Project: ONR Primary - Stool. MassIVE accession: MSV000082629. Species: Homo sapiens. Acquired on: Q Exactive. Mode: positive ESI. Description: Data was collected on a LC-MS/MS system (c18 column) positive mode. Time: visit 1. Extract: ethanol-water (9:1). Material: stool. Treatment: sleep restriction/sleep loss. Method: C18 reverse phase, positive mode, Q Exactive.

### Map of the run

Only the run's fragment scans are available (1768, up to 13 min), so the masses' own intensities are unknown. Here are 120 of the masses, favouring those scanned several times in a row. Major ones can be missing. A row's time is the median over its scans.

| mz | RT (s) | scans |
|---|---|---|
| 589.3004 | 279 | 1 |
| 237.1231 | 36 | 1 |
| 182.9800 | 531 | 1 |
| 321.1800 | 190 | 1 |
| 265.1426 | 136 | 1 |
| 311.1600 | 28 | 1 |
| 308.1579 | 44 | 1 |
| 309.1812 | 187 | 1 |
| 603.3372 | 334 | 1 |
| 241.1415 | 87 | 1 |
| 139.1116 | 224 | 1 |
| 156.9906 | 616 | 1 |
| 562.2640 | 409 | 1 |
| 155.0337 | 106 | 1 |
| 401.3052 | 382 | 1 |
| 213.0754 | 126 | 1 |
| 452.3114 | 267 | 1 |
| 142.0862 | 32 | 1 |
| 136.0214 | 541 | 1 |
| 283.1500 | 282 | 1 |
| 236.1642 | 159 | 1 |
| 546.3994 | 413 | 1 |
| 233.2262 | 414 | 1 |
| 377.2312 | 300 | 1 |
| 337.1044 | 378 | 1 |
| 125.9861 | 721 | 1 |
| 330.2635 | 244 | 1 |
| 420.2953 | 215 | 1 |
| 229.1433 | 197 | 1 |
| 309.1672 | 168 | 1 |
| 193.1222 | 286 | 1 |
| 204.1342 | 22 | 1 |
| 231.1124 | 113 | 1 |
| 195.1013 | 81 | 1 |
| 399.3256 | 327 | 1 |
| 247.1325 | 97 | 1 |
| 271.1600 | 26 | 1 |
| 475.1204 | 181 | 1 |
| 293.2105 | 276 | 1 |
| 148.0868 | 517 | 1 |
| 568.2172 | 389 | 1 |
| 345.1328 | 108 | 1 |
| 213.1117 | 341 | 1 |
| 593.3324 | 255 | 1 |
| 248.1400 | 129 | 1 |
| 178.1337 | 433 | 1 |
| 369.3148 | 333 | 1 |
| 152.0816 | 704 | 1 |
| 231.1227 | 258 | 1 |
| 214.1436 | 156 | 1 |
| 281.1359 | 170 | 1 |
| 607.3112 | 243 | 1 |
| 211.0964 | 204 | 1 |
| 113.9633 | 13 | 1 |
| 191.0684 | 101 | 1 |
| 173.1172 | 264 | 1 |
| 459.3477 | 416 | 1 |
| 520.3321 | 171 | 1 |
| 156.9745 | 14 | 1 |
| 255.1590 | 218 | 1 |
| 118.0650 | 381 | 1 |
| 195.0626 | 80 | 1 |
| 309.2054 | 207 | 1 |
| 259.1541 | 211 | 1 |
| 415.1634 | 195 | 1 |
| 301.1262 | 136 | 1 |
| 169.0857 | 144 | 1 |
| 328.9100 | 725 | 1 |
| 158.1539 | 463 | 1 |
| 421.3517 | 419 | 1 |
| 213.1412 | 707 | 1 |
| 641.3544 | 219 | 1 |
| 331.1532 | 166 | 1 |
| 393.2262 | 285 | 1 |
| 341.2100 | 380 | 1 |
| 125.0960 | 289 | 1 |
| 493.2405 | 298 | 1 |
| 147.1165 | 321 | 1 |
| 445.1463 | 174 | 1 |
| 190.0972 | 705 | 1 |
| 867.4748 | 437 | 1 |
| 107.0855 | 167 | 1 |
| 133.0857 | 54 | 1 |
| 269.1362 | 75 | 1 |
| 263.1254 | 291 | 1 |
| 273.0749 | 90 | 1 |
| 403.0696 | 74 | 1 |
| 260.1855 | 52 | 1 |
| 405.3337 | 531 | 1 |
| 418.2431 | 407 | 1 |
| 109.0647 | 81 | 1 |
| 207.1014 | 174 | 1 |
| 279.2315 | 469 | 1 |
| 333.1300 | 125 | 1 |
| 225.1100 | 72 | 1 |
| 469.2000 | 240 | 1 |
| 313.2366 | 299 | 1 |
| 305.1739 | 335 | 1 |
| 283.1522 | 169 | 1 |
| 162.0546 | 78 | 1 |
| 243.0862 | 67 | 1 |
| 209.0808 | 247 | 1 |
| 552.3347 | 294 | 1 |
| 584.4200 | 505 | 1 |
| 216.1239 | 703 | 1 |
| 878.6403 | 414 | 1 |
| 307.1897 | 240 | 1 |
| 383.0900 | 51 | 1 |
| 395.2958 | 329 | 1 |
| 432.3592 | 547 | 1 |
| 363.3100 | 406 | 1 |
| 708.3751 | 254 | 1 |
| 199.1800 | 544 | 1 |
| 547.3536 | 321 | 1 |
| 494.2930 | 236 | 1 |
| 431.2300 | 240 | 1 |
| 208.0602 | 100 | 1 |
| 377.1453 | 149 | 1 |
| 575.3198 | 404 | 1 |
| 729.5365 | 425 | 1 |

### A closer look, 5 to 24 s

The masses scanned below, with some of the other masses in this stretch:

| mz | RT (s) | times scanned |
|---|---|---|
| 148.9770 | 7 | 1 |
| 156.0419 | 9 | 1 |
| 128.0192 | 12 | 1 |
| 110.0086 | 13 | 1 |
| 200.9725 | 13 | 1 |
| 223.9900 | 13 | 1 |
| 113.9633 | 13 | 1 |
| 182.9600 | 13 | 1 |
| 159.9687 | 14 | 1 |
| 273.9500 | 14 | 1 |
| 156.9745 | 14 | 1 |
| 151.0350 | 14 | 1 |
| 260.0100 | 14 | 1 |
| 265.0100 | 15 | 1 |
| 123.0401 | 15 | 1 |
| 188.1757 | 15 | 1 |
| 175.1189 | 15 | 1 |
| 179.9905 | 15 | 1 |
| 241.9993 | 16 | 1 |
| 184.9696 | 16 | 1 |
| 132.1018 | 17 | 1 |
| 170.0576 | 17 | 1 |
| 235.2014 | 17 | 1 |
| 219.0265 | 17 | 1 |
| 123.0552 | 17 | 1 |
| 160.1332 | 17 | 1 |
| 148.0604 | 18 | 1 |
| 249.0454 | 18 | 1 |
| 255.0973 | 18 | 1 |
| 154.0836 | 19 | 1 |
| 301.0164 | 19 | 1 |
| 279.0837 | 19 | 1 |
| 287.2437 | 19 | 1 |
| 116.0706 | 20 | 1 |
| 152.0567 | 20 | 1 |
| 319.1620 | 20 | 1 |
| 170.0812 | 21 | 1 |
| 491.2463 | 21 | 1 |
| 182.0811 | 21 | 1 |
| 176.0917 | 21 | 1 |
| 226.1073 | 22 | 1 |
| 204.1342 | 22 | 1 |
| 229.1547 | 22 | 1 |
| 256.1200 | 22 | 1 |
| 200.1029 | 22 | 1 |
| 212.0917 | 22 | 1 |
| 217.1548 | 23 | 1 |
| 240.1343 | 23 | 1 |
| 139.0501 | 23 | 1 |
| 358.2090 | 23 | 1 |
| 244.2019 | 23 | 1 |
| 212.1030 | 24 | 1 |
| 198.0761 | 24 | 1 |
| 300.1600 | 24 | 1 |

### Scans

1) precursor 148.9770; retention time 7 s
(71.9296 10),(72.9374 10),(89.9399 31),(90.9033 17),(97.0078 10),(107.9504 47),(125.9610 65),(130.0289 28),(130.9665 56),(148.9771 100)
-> Likely inorganic or metal-containing ion. Estimated probability 0.80.

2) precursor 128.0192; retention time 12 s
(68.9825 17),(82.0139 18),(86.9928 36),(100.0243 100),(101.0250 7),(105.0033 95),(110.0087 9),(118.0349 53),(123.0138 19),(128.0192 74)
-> Probably not a sample metabolite as such: magnesium adduct ion, MgC3H6NO3+. Estimated probability 0.73.

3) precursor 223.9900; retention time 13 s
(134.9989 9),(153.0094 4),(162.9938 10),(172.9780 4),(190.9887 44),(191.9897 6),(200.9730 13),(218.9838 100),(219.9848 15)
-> Likely metal adduct ion. Estimated probability 0.58.

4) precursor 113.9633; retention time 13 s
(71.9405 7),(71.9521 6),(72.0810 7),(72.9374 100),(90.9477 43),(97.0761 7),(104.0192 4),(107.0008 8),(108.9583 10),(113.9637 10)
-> Likely inorganic or metal-containing ion. Estimated probability 0.80.

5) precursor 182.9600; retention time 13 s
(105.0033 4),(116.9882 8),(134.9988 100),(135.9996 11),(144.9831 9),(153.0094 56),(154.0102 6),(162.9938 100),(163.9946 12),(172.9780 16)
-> Probably not a sample metabolite as such: calcium adduct ion, CaC6H2NO2Na+. Estimated probability 0.59.

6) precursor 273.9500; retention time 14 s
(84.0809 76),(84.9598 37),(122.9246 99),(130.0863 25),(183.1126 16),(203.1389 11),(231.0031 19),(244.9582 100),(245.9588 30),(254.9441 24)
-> Likely inorganic or metal-containing ion. A better scan would help confirm this. Estimated probability 0.78.

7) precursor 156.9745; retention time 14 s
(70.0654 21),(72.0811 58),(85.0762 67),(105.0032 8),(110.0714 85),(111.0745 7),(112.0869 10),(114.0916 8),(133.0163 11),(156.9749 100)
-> No confident formula. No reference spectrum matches.

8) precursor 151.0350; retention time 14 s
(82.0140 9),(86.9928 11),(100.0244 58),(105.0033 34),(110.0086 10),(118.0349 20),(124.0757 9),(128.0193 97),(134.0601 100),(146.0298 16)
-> Probably not a sample metabolite as such: magnesium adduct ion, MgC5H7N2O2+. Estimated probability 0.65.

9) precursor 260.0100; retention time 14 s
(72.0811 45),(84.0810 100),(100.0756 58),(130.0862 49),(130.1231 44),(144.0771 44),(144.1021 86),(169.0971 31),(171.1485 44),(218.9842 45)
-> No confident formula. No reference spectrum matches.

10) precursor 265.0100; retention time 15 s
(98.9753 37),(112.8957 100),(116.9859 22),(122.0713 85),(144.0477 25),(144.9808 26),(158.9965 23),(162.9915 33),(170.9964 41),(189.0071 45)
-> No confident formula. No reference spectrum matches.

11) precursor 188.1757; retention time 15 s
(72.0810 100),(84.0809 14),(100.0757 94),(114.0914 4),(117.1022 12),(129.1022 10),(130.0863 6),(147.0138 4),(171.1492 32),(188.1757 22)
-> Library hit: N1-Acetylspermidine; C9H21N3O; [M+H]+; C(CCN)CNCCCNC(C)=O.
Annotated peaks:
  188.1757 C9H22N3O+ precursor
  171.1492 C9H19N2O+ (NH3 lost)
  129.1022 C6H13N2O+ (piece *CNCCCNC(C)=O)
  117.1022 C5H13N2O+ (piece *NCCCNC(C)=O)
  114.0914 C6H12NO+ (C3H10N2 lost)
  100.0757 C5H10NO+ (piece *CCCNC(C)=O)
  84.0809 C5H10N+
  72.0810 C4H10N+ (piece *CCCCN)

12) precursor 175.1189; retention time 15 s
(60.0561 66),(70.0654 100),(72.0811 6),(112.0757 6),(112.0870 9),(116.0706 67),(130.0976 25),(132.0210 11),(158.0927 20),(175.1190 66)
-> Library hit: Arginine; C6H14N4O2; [M+H]+; N=C(N)NCCCC(N)C(=O)O. Stereochemistry is not determined.
Annotated peaks:
  175.1190 C6H15N4O2+ precursor
  158.0927 C6H12N3O2+ (NH3 lost)
  130.0976 C5H12N3O+ (CH3NO lost)
  116.0706 C5H10NO2+ (piece *CCCC(N)C(=O)O)
  112.0870 C5H10N3+ (CH5NO2 lost)
  72.0811 C4H10N+
  70.0654 C4H8N+

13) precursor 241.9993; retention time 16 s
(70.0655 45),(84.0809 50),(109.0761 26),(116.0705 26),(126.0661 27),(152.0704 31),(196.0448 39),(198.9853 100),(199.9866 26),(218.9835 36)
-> Likely inorganic or metal-containing ion. A better scan would help confirm this. Estimated probability 0.78.

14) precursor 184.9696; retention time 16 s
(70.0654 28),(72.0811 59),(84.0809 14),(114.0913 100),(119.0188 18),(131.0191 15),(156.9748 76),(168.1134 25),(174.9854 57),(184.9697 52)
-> Mass differences fit CO to 156.9748. No confident formula. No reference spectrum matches.

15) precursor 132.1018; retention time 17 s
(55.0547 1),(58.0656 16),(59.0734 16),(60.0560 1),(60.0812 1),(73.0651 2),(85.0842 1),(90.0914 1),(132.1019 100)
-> Likely Beta-alanine betaine, C[N+](C)(C)CCC(=O)[O-] or a close isomer (C6H13NO2, [M+H]+). Estimated probability 0.73.
Annotated peaks:
  132.1019 C6H14NO2+ precursor
  90.0914 C4H12NO+ (C2H2O lost)
  73.0651 C4H9O+ (C2H5NO lost)
  60.0812 C3H10N+ protonated trimethylamine
  58.0656 C3H8N+ dimethyliminium
  55.0547 C4H7+ (C2H7NO2 lost)

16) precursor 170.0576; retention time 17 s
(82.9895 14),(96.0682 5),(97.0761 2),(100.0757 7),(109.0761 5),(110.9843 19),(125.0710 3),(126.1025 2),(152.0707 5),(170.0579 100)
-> Appears at about the same time as scan 15, and together they fit one molecule, C6H13NO2, as [M+H]+ there and [M+K]+ here. Likely Beta-alanine betaine, C[N+](C)(C)CCC(=O)[O-] or a close isomer (C6H13NO2, [M+K]+). Estimated probability 0.72. Class: Organonitrogen compounds. This ion alone may not settle the call.
Annotated peaks:
  170.0579 C6H13KNO2+ precursor
  110.9843 C3H4KO2+ (C3H9N lost)
  100.0757 C5H10NO+ (CH3KO lost)
  82.9895 C2H4KO+ (C4H9NO lost)

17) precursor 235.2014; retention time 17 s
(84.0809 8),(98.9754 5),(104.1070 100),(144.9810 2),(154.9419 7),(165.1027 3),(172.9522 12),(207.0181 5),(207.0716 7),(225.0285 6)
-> Ion formula probably C11H27N2O3+. This ion alone may not settle the call. Estimated probability 0.78.
Annotated peaks:
  104.1070 C5H14NO+
  84.0809 C5H10N+

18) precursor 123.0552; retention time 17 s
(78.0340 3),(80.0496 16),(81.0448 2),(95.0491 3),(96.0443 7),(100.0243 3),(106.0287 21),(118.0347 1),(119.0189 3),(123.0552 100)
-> The ion is C6H7N2O+. Estimated probability 1.00.
Annotated peaks:
  123.0552 C6H7N2O+ precursor
  106.0287 C6H4NO+ (NH3 lost)
  96.0443 C5H6NO+ (HCN lost)
  81.0448 C4H5N2+ (C2H2O lost)
  80.0496 C5H6N+ (HNCO lost)
  78.0340 C5H4N+ (CH3NO lost)

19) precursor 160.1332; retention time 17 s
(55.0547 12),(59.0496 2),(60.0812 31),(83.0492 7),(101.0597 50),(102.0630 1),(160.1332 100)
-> The ion is C8H18NO2+. Estimated probability 1.00.
Annotated peaks:
  160.1332 C8H18NO2+ precursor
  101.0597 C5H9O2+ (C3H9N lost)
  83.0492 C5H7O+
  60.0812 C3H10N+
  59.0496 C3H7O+
  55.0547 C4H7+

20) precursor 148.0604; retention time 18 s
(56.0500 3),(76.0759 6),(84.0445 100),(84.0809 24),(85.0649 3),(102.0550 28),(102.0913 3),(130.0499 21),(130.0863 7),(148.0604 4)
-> [M+H]+ of C5H9NO4. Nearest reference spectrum glutamic acid, NC(CCC(=O)O)C(=O)O; the fit is partial, so an isomer is as likely.
Annotated peaks:
  148.0604 C5H10NO4+ precursor
  130.0499 C5H8NO3+ (H2O lost)
  102.0550 C4H8NO2+ (CH2O2 lost)
  84.0445 C4H6NO+ (CH2O2 + H2O lost)
  56.0500 C3H6N+ (C2H4O4 lost)

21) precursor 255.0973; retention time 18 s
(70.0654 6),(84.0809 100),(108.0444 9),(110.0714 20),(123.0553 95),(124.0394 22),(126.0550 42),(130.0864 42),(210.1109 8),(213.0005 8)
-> Ion formula probably C11H15N2O5+. A better scan would help confirm this. Estimated probability 0.81.
Annotated peaks:
  130.0864 C6H12NO2+
  126.0550 C6H8NO2+
  124.0394 C6H6NO2+
  123.0553 C6H7N2O+
  108.0444 C6H6NO+
  84.0809 C5H10N+
  70.0654 C4H8N+

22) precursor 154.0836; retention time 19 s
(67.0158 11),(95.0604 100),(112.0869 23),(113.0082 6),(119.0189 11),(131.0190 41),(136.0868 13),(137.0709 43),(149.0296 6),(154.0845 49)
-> Appears at about the same time as scan 15, and the two masses fit one molecule, C6H13NO2, as [M+H]+ there and [M+Na]+ here. That would make the ion C6H13NNaO2+.

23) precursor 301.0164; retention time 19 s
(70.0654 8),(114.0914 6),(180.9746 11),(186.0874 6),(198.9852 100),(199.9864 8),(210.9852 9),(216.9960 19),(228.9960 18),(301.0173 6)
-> Fragments with one fitting formula: 70.0654 C4H8N+. No confident formula. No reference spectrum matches.

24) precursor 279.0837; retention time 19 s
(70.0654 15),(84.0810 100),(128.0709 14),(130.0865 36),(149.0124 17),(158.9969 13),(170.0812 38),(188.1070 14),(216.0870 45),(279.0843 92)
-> Fragments with one fitting formula: 170.0812 C8H12NO3+, 130.0865 C6H12NO2+, 128.0709 C6H10NO2+, 84.0810 C5H10N+, 70.0654 C4H8N+. Commonly read as 84.0810 (lysine or pipecolate immonium), 70.0654 (proline immonium), though other structures fit. No confident formula. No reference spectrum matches.

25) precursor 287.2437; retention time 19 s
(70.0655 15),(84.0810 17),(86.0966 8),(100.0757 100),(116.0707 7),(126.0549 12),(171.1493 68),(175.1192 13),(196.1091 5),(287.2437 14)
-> Tentatively N1,N12-Diacetylspermine, CC(=O)NCCCNCCCCNCCCNC(C)=O (C14H30N4O2, [M+H]+). Estimated probability 0.70. Class: Carboximidic acids and derivatives.
Possible structures for C14H30N4O2 [M+H]+ (probability):
  N1,N12-Diacetylspermine, CC(=O)NCCCNCCCCNCCCNC(C)=O 70%
  not listed 30%
Annotated peaks:
  287.2437 C14H31N4O2+ precursor
  175.1192 C6H15N4O2+
  171.1493 C9H19N2O+
  126.0549 C6H8NO2+
  116.0707 C5H10NO2+
  100.0757 C5H10NO+
  86.0966 C5H12N+
  84.0810 C5H10N+
  70.0655 C4H8N+

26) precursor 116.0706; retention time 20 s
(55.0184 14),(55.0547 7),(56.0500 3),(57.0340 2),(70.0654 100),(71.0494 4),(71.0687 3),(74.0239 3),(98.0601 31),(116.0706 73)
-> The ion is C5H10NO2+. Estimated probability 1.00.
Annotated peaks:
  116.0706 C5H10NO2+ precursor
  98.0601 C5H8NO+ (H2O lost)
  71.0494 C4H7O+ (CH3NO lost)
  70.0654 C4H8N+ (CH2O2 lost)
  55.0547 C4H7+ (CH3NO2 lost)
  55.0184 C3H3O+ (C2H7NO lost)

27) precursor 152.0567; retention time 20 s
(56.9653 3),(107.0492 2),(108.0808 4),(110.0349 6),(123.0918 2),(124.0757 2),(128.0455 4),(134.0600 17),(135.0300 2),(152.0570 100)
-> The ion is C5H6N5O+.

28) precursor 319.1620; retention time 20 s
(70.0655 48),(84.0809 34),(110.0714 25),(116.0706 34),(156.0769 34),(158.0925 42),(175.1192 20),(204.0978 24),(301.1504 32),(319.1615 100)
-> Likely formula C12H22N4O6 ([M+H]+, ion C12H23N4O6+). Estimated probability 0.74.
Annotated peaks:
  319.1615 C12H23N4O6+ precursor
  301.1504 C12H21N4O5+ (H2O lost)
  204.0978 C7H14N3O4+
  175.1192 C6H15N4O2+
  158.0925 C6H12N3O2+
  156.0769 C6H10N3O2+
  116.0706 C5H10NO2+
  110.0714 C5H8N3+
  84.0809 C5H10N+
  70.0655 C4H8N+

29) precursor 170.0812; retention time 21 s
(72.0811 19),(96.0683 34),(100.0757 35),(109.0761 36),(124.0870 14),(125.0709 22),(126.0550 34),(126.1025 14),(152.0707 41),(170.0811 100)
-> The ion is C8H12NO3+. Estimated probability 0.99.
Annotated peaks:
  170.0811 C8H12NO3+ precursor
  152.0707 C8H10NO2+ (H2O lost)
  126.0550 C6H8NO2+ (C2H4O lost)
  100.0757 C5H10NO+ (C3H2O2 lost)
  72.0811 C4H10N+ (C4H2O3 lost)

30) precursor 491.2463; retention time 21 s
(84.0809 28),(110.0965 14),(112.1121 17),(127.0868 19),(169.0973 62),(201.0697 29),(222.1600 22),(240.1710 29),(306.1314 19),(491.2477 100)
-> Fragments with one fitting formula: 169.0973 C8H13N2O2+, 127.0868 C6H11N2O+, 112.1121 C7H14N+, 110.0965 C7H12N+, 84.0809 C5H10N+. Commonly read as 84.0809 (lysine or pipecolate immonium), though other structures fit. No confident formula. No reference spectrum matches.

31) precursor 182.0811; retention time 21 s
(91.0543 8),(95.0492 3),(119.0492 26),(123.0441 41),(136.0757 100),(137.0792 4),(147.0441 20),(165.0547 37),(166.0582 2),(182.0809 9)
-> Level 2: Tyrosine | C9H11NO3 | [M+H]+ | NC(Cc1ccc(O)cc1)C(=O)O No standard was run, so an isomer is possible.
Annotated peaks:
  182.0809 C9H12NO3+ precursor
  165.0547 C9H9O3+ (NH3 lost)
  147.0441 C9H7O2+ (H2O + NH3 lost)
  136.0757 C8H10NO+ (CH2O2 lost)
  123.0441 C7H7O2+ (C2H5NO lost)
  119.0492 C8H7O+ (CH5NO2 lost)
  95.0492 C6H7O+ (C3H5NO2 lost)
  91.0543 C7H7+ (C2H5NO3 lost)

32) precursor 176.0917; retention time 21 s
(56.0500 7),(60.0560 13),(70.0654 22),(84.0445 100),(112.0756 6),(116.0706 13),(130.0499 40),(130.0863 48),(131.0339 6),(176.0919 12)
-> Likely formula C7H13NO4 ([M+H]+, ion C7H14NO4+). Estimated probability 0.96.
Annotated peaks:
  176.0919 C7H14NO4+ precursor
  131.0339 C5H7O4+ (C2H7N lost)
  130.0863 C6H12NO2+ (CH2O2 lost)
  130.0499 C5H8NO3+ (C2H6O lost)
  116.0706 C5H10NO2+ (C2H4O2 lost)
  112.0756 C6H10NO+ (CH2O2 + H2O lost)
  84.0445 C4H6NO+ (C3H8O3 lost)
  70.0654 C4H8N+
  56.0500 C3H6N+

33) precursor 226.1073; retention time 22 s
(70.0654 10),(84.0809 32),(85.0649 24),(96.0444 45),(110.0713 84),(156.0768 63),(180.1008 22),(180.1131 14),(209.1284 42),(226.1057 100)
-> Fragments with one fitting formula: 156.0768 C6H10N3O2+, 110.0713 C5H8N3+, 96.0444 C5H6NO+, 85.0649 C5H9O+, 84.0809 C5H10N+, 70.0654 C4H8N+. Commonly read as 110.0713 (histidine immonium), 84.0809 (lysine or pipecolate immonium), though other structures fit. No confident formula. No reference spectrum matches.

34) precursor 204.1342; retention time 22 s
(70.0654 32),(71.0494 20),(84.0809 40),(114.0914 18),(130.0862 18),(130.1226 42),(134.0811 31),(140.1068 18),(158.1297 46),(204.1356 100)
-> Ion formula probably C8H18N3O3+. Estimated probability 0.70.
Annotated peaks:
  204.1356 C8H18N3O3+ precursor
  158.1297 C7H16N3O+ (CH2O2 lost)
  134.0811 C5H12NO3+ (C3H6N2 lost)
  130.1226 C7H16NO+ (CH2N2O2 lost)
  130.0862 C6H12NO2+ (C2H6N2O lost)
  114.0914 C6H12NO+ (C2H6N2O2 lost)
  84.0809 C5H10N+
  71.0494 C4H7O+
  70.0654 C4H8N+

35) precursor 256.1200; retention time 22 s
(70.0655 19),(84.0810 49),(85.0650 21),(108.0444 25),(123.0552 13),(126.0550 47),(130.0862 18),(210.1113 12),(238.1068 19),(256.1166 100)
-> Fragments with one fitting formula: 126.0550 C6H8NO2+, 123.0552 C6H7N2O+, 108.0444 C6H6NO+, 85.0650 C5H9O+, 84.0810 C5H10N+, 70.0655 C4H8N+. Commonly read as 84.0810 (lysine or pipecolate immonium), 70.0655 (proline immonium), though other structures fit. Ranked ion formulas (unconfirmed): C10H15FN5O2+ 0.12. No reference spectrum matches.

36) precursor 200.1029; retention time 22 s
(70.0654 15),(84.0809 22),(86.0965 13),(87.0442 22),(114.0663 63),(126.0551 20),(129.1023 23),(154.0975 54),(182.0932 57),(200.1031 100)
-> Likely formula C8H13N3O3 ([M+H]+, ion C8H14N3O3+). Estimated probability 0.74.
Annotated peaks:
  200.1031 C8H14N3O3+ precursor
  182.0932 C8H12N3O2+ (H2O lost)
  154.0975 C7H12N3O+ (CH2O2 lost)
  129.1023 C6H13N2O+ (C2HNO2 lost)
  126.0551 C6H8NO2+ (C2H6N2O lost)
  114.0663 C4H8N3O+ (C4H6O2 lost)
  87.0442 C4H7O2+
  86.0965 C5H12N+
  84.0809 C5H10N+
  70.0654 C4H8N+

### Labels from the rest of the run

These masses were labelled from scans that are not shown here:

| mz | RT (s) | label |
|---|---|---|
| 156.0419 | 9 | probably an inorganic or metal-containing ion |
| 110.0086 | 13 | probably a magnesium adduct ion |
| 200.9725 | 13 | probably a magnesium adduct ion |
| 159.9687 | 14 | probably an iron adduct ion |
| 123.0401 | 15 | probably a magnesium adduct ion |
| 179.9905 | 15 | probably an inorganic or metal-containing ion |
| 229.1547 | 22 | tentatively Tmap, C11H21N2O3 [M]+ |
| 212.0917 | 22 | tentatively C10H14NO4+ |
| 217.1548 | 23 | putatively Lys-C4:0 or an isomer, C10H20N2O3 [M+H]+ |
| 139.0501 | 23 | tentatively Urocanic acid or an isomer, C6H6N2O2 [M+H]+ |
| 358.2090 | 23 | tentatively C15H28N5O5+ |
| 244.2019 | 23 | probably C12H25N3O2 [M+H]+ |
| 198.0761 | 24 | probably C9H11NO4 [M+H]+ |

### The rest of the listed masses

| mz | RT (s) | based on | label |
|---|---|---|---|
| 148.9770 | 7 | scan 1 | probably an inorganic or metal-containing ion |
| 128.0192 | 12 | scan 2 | probably a magnesium adduct ion |
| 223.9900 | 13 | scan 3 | probably a metal adduct ion |
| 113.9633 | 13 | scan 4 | probably an inorganic or metal-containing ion |
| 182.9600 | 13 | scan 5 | probably a calcium adduct ion |
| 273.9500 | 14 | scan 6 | probably an inorganic or metal-containing ion |
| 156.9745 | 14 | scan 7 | unlabelled |
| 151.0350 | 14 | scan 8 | probably a magnesium adduct ion |
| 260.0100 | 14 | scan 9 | unlabelled |
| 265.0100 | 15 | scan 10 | unlabelled |
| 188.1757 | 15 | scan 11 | putatively N1-Acetylspermidine, C9H21N3O [M+H]+ |
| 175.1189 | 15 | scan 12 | putatively Arginine, C6H14N4O2 [M+H]+ |
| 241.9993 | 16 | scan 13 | probably an inorganic or metal-containing ion |
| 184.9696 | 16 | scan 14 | unlabelled |
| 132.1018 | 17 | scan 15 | likely Beta-alanine betaine or an isomer, C6H13NO2 [M+H]+ |
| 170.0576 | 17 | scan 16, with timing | probably [M+K]+ of the molecule that gives 132.1018 (likely Beta-alanine betaine or an isomer) |
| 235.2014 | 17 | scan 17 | tentatively C11H27N2O3+ |
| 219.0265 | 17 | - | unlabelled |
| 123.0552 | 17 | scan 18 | C6H7N2O+ |
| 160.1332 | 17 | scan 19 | C8H18NO2+ |
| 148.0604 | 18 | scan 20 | tentatively glutamic acid or an isomer, C5H9NO4 [M+H]+ |
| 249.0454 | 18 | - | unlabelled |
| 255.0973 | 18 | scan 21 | tentatively C11H15N2O5+ |
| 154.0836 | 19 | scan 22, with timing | probably [M+Na]+ of the molecule that gives 132.1018 (likely Beta-alanine betaine or an isomer) |
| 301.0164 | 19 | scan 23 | unlabelled |
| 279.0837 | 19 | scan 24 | unlabelled |
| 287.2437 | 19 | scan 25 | tentatively N1,N12-Diacetylspermine, C14H30N4O2 [M+H]+ |
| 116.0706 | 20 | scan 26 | C5H10NO2+ |
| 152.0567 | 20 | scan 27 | probably C5H6N5O+ |
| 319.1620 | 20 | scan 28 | probably C12H22N4O6 [M+H]+ |
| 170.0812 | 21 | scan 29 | C8H12NO3+ |
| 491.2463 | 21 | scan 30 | unlabelled |
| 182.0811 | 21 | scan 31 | putatively Tyrosine, C9H11NO3 [M+H]+ |
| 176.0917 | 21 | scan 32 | probably C7H13NO4 [M+H]+ |
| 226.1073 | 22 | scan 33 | unlabelled |
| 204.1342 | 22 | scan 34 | tentatively C8H18N3O3+ |
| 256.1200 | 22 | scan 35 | unlabelled |
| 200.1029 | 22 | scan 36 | probably C8H13N3O3 [M+H]+ |
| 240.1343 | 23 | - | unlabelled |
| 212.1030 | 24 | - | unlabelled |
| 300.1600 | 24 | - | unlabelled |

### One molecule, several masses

- At 17 s, 3 masses probably come from one molecule, likely Beta-alanine betaine or an isomer (C6H13NO2): 132.1018 [M+H]+, 154.0836 [M+Na]+ and 170.0576 [M+K]+.